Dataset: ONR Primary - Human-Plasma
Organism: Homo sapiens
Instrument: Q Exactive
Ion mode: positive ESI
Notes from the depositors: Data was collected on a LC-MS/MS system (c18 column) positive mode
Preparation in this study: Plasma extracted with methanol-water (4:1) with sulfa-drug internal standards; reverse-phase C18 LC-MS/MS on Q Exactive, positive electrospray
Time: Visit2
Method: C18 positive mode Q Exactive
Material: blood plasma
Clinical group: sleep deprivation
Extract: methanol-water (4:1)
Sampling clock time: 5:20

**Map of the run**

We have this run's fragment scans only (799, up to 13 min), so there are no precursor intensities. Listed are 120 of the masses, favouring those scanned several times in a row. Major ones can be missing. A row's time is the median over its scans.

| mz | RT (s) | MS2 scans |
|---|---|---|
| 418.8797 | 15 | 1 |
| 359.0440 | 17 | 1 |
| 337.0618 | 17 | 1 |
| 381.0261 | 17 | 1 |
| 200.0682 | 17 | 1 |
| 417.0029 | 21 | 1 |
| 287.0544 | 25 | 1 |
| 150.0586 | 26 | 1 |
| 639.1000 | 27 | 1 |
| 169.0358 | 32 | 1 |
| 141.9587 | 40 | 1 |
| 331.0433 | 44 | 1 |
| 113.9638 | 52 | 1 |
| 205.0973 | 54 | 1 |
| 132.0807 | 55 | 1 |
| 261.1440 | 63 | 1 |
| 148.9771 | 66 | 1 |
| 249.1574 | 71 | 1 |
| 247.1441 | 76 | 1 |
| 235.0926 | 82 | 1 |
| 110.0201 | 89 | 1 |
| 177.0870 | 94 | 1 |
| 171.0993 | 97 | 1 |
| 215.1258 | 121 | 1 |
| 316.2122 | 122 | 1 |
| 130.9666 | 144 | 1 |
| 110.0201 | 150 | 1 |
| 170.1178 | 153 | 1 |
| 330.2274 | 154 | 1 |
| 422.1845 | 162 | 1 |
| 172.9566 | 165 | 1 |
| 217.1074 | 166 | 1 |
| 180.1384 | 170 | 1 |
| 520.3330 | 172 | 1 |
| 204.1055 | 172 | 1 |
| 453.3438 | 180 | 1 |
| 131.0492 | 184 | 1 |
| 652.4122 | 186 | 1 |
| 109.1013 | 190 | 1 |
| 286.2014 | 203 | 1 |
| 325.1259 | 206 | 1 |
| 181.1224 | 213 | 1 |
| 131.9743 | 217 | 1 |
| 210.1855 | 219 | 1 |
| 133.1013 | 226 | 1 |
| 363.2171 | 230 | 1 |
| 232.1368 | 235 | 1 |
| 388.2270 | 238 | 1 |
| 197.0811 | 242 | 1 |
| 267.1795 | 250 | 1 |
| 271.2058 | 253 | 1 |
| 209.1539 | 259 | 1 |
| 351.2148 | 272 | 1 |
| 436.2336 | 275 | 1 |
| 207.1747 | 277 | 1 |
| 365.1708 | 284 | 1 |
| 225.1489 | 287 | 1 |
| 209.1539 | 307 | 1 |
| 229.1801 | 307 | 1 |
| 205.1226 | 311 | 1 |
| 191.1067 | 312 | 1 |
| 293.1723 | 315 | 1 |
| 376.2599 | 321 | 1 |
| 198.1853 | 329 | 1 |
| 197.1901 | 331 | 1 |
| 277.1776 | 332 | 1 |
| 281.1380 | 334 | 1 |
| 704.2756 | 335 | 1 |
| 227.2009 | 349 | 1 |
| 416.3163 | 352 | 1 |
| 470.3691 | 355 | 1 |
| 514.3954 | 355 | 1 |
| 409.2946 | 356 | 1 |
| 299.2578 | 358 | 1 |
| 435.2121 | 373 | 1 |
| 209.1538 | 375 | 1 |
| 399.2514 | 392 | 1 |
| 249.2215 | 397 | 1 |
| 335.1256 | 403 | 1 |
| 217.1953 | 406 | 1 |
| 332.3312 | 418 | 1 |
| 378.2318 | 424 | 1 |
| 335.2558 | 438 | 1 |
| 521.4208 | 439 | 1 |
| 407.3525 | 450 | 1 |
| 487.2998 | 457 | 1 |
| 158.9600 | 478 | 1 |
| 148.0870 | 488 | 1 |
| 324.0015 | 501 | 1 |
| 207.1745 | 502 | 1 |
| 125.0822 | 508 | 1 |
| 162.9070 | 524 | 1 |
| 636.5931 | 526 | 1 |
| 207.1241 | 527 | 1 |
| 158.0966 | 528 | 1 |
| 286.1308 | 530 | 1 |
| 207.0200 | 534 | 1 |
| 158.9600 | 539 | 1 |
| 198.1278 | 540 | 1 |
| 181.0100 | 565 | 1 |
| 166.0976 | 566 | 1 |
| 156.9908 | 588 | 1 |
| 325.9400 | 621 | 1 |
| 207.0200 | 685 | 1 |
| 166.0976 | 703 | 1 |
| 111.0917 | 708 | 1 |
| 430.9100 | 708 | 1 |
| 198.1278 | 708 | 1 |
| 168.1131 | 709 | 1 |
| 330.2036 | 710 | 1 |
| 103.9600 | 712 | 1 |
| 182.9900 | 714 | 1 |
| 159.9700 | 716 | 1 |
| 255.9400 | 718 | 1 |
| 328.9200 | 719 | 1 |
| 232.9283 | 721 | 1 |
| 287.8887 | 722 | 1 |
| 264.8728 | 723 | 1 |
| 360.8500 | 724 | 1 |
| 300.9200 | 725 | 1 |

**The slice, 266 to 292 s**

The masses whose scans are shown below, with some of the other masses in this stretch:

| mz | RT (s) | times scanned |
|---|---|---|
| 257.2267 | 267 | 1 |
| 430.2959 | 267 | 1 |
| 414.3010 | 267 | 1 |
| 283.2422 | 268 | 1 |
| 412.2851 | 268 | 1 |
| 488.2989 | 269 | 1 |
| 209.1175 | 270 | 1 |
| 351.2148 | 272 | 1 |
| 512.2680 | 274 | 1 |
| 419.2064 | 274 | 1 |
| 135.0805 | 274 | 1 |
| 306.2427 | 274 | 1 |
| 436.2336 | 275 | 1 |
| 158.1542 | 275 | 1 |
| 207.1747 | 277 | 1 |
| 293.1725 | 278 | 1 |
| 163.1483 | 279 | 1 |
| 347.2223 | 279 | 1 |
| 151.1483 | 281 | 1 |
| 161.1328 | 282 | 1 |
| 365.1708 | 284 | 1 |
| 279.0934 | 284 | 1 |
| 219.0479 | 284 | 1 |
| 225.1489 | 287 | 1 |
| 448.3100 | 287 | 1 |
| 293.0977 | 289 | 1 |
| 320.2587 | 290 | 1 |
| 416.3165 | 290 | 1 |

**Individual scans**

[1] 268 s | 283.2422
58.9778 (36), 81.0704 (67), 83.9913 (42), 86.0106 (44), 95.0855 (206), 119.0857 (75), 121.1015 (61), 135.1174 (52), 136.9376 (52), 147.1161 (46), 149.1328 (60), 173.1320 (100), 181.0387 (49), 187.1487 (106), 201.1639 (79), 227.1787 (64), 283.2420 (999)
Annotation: Ion formula probably C21H31+. (p = 0.73).
Peak formulas, by exact mass: m/z 283.2420 C21H31+ (precursor); m/z 227.1787 C17H23+ (loss of C4H8); m/z 201.1639 C15H21+ (loss of C6H10); m/z 187.1487 C14H19+ (loss of C7H12); m/z 173.1320 C13H17+; m/z 149.1328 C11H17+; m/z 147.1161 C11H15+; m/z 135.1174 C10H15+; m/z 121.1015 C9H13+; m/z 119.0857 C9H11+; m/z 95.0855 C7H11+; m/z 81.0704 C6H9+
Chance of each structure: C=CC1CCC2C3C(O)CC4CC(O)CCC4(C)C3CCC12C as [M+H-2H2O]+: 0.18; C=C1CCC2=C(C1)CC(C)C1C2CCC2(C)C(=C)CCC12 as [M+H]+: 0.07; C=CC1CCC2C3CCC4CC(O)CCC4(C)C3CC(O)C12C as [M+H-2H2O]+: 0.05; Allylestrenol, C=CCC1(O)CCC2C3CCC4=CCCCC4C3CCC21C as [M+H-H2O]+: 0.03; C=C1CCC2C3CC=C4CC(C)C=CC4(C)C3CCC12C as [M+H]+: 0.03; other: 0.64

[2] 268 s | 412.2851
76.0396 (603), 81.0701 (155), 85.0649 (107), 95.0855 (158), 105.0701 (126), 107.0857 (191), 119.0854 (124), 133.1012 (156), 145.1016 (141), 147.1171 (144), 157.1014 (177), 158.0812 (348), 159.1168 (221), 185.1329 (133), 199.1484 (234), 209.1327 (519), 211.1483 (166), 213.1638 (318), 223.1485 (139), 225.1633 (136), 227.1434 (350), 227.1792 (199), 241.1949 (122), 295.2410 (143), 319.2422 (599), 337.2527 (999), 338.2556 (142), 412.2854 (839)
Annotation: Composition C26H38NO3+; not identified further. (p = 0.99). Class: Steroids and steroid derivatives.
Peak formulas, by exact mass: m/z 412.2854 C26H38NO3+ (precursor); m/z 337.2527 C24H33O+ (loss of C2H5NO2); m/z 319.2422 C24H31+ (loss of C2H7NO3); m/z 241.1949 C18H25+; m/z 227.1792 C17H23+; m/z 227.1434 C16H19O+; m/z 225.1633 C17H21+; m/z 223.1485 C17H19+; m/z 213.1638 C16H21+; m/z 211.1483 C16H19+; m/z 209.1327 C16H17+; m/z 199.1484 C15H19+; m/z 185.1329 C14H17+; m/z 159.1168 C12H15+; m/z 158.0812 C7H12NO3+; m/z 157.1014 C12H13+; m/z 147.1171 C11H15+; m/z 145.1016 C11H13+; m/z 133.1012 C10H13+; m/z 119.0854 C9H11+; m/z 107.0857 C8H11+; m/z 105.0701 C8H9+; m/z 95.0855 C7H11+; m/z 85.0649 C5H9O+; m/z 81.0701 C6H9+; m/z 76.0396 C2H6NO2+

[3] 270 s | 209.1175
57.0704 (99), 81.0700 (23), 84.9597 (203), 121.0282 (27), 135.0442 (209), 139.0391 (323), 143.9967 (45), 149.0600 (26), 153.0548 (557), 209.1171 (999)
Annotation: Composition C12H17O3+; not identified further. (p = 1.00).
Peak formulas, by exact mass: m/z 209.1171 C12H17O3+ (precursor); m/z 153.0548 C8H9O3+ (loss of C4H8); m/z 149.0600 C9H9O2+ (loss of C3H8O); m/z 139.0391 C7H7O3+ (loss of C5H10); m/z 135.0442 C8H7O2+ (loss of C4H10O); m/z 121.0282 C7H5O2+ (loss of C5H12O); m/z 81.0700 C6H9+; m/z 57.0704 C4H9+

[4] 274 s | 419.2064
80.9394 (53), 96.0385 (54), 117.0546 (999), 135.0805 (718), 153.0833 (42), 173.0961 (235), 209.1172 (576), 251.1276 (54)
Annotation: Likely formula C23H30O7 ([M+H]+, ion C23H31O7+). (p = 1.00). Class: Benzene and substituted derivatives.
Peak formulas, by exact mass: m/z 251.1276 C14H19O4+; m/z 209.1172 C12H17O3+; m/z 173.0961 C12H13O+; m/z 135.0805 C9H11O+; m/z 117.0546 C5H9O3+
Chance of each structure for C23H30O7 [M+H]+: CC(=O)OCC(O)COc1ccc(C(C)(C)c2ccc(OCC(O)CO)cc2)cc1 (in silico): 0.14; CC(=O)OC(CO)COc1ccc(C(C)(C)c2ccc(OCC(O)CO)cc2)cc1 (in silico): 0.05; other: 0.81

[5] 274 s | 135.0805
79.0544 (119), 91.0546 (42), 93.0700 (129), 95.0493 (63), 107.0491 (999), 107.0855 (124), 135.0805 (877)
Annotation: Composition C9H11O+; not identified further. (p = 1.00). Class: Phenol ethers.
Peak formulas, by exact mass: m/z 135.0805 C9H11O+ (precursor); m/z 107.0855 C8H11+ (loss of CO); m/z 107.0491 C7H7O+ (loss of C2H4); m/z 95.0493 C6H7O+ (loss of C3H4); m/z 93.0700 C7H9+ (loss of C2H2O); m/z 91.0546 C7H7+ (loss of C2H4O); m/z 79.0544 C6H7+ (loss of C3H4O)

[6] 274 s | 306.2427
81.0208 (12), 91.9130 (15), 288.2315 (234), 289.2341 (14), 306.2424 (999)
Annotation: Composition C19H32NO2+; not identified further. (p = 0.99).
Peak formulas, by exact mass: m/z 306.2424 C19H32NO2+ (precursor); m/z 288.2315 C19H30NO+ (loss of H2O)

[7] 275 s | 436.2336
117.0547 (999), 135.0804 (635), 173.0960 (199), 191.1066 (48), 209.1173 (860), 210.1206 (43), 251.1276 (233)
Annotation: Appears at about the same time as scan 4, and the two masses fit one molecule, C23H30O7, as [M+H]+ there and [M+NH4]+ here. The ion is then C23H34NO7+.
Peak formulas, by exact mass: m/z 251.1276 C14H19O4+; m/z 209.1173 C12H17O3+; m/z 191.1066 C12H15O2+; m/z 173.0960 C12H13O+; m/z 135.0804 C9H11O+; m/z 117.0547 C5H9O3+
Chance of each structure for C23H30O7 [M+NH4]+: CC(=O)OCC(O)COc1ccc(C(C)(C)c2ccc(OCC(O)CO)cc2)cc1 (in silico): 0.20; CC(=O)OC(CO)COc1ccc(C(C)(C)c2ccc(OCC(O)CO)cc2)cc1 (in silico): 0.04; other: 0.76

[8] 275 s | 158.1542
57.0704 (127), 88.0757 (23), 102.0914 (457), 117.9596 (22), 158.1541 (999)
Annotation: Likely formula C9H19NO ([M+H]+, ion C9H20NO+). (p = 0.98).
Peak formulas, by exact mass: m/z 158.1541 C9H20NO+ (precursor); m/z 102.0914 C5H12NO+ (loss of C4H8); m/z 88.0757 C4H10NO+ (loss of C5H10); m/z 57.0704 C4H9+

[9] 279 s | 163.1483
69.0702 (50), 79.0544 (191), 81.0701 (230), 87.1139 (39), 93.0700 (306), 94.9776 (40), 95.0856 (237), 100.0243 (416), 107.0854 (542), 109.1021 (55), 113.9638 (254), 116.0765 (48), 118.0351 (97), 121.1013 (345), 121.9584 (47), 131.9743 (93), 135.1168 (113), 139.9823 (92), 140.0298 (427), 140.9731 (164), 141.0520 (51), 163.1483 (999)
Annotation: Composition C12H19+; not identified further. (p = 0.99).
Peak formulas, by exact mass: m/z 163.1483 C12H19+ (precursor); m/z 135.1168 C10H15+ (loss of C2H4); m/z 121.1013 C9H13+ (loss of C3H6); m/z 109.1021 C8H13+ (loss of C4H6); m/z 107.0854 C8H11+ (loss of C4H8); m/z 95.0856 C7H11+ (loss of C5H8); m/z 93.0700 C7H9+ (loss of C5H10); m/z 81.0701 C6H9+ (loss of C6H10); m/z 79.0544 C6H7+ (loss of C6H12); m/z 69.0702 C5H9+ (loss of C7H10)

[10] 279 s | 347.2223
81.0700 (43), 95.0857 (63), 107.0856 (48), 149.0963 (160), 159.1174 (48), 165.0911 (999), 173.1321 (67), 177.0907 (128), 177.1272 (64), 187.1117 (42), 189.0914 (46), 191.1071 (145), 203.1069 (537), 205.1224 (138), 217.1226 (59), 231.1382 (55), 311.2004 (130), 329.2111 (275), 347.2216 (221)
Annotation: Likely formula C21H30O4 ([M+H]+, ion C21H31O4+). (p = 0.95).
Peak formulas, by exact mass: m/z 347.2216 C21H31O4+ (precursor); m/z 329.2111 C21H29O3+ (loss of H2O); m/z 311.2004 C21H27O2+ (loss of 2 H2O); m/z 231.1382 C15H19O2+; m/z 217.1226 C14H17O2+; m/z 205.1224 C13H17O2+; m/z 203.1069 C13H15O2+; m/z 191.1071 C12H15O2+; m/z 189.0914 C12H13O2+; m/z 187.1117 C13H15O+; m/z 177.1272 C12H17O+; m/z 177.0907 C11H13O2+; m/z 173.1321 C13H17+; m/z 165.0911 C10H13O2+; m/z 159.1174 C12H15+; m/z 149.0963 C10H13O+; m/z 107.0856 C8H11+; m/z 95.0857 C7H11+; m/z 81.0700 C6H9+
Chance of each structure for C21H30O4 [M+H]+: Cc1c(C)c2c(c(C)c1O)C=CC(C)(CCCC(C)CCC(=O)O)O2 (in silico): 0.13; other: 0.87

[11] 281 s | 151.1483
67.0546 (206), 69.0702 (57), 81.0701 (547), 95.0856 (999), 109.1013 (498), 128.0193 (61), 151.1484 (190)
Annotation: Composition C11H19+; not identified further. (p = 1.00).
Peak formulas, by exact mass: m/z 151.1484 C11H19+ (precursor); m/z 109.1013 C8H13+ (loss of C3H6); m/z 95.0856 C7H11+ (loss of C4H8); m/z 81.0701 C6H9+ (loss of C5H10); m/z 69.0702 C5H9+ (loss of C6H10); m/z 67.0546 C5H7+ (loss of C6H12)

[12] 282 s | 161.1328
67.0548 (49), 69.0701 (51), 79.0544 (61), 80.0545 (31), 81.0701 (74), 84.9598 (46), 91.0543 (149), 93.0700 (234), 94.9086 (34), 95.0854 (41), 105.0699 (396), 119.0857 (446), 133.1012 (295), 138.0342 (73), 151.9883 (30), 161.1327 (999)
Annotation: Composition C12H17+; not identified further. (p = 0.99).
Peak formulas, by exact mass: m/z 161.1327 C12H17+ (precursor); m/z 133.1012 C10H13+ (loss of C2H4); m/z 119.0857 C9H11+ (loss of C3H6); m/z 105.0699 C8H9+ (loss of C4H8); m/z 95.0854 C7H11+ (loss of C5H6); m/z 93.0700 C7H9+ (loss of C5H8); m/z 91.0543 C7H7+ (loss of C5H10); m/z 81.0701 C6H9+ (loss of C6H8); m/z 79.0544 C6H7+ (loss of C6H10); m/z 69.0701 C5H9+ (loss of C7H8); m/z 67.0548 C5H7+ (loss of C7H10)

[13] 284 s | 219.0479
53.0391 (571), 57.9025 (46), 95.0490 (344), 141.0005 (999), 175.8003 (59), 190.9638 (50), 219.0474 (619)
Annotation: Diphenylsulfone, O=S(=O)(c1ccccc1)c1ccccc1; C12H10O2S, [M+H]+. No standard was run. (p = 0.97). Class: Benzene and substituted derivatives.
Peak formulas, by exact mass: m/z 219.0474 C12H11O2S+ (precursor); m/z 141.0005 C6H5O2S+ (*S(=O)(=O)c1ccccc1); m/z 95.0490 C6H7O+; m/z 53.0391 C4H5+
Chance of each structure for C12H10O2S [M+H]+: Diphenylsulfone, O=S(=O)(c1ccccc1)c1ccccc1: 0.97; other: 0.03

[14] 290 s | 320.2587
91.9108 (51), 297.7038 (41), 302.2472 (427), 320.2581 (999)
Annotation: Composition C20H34NO2+; not identified further. (p = 1.00).
Peak formulas, by exact mass: m/z 320.2581 C20H34NO2+ (precursor); m/z 302.2472 C20H32NO+ (loss of H2O)

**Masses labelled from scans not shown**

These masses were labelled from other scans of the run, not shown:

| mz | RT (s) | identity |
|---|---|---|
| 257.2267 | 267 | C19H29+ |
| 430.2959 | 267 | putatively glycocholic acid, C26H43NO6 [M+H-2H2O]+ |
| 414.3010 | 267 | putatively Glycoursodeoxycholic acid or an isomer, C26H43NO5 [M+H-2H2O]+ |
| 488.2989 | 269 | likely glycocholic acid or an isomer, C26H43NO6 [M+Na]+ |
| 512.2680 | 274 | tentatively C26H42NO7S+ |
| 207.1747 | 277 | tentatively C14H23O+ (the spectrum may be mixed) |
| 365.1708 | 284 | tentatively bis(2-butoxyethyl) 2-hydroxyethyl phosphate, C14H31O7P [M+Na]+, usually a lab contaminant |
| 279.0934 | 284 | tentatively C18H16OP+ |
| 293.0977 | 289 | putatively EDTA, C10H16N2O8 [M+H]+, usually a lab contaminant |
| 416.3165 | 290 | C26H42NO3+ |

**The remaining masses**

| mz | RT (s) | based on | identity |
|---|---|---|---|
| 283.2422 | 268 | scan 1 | tentatively C21H31+ |
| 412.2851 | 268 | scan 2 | C26H38NO3+ |
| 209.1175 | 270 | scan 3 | C12H17O3+ |
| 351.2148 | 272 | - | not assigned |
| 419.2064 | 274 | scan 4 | probably C23H30O7 [M+H]+ |
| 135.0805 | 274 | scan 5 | C9H11O+ |
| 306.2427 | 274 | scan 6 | C19H32NO2+ |
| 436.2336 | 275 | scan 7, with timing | probably [M+NH4]+ of the molecule that gives 419.2064 (C23H30O7) |
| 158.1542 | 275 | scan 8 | probably C9H19NO [M+H]+ |
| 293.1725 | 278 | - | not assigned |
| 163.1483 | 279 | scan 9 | C12H19+ |
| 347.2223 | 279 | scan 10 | probably C21H30O4 [M+H]+ |
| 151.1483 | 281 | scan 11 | C11H19+ |
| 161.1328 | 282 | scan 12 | C12H17+ |
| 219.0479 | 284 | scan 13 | Diphenylsulfone, C12H10O2S [M+H]+, usually a lab contaminant |
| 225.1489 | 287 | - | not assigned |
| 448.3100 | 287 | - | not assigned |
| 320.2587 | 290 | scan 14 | C20H34NO2+ |

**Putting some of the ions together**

- At 274 s, 2 masses probably come from one molecule, C23H30O7: 419.2064 [M+H]+ and 436.2336 [M+NH4]+.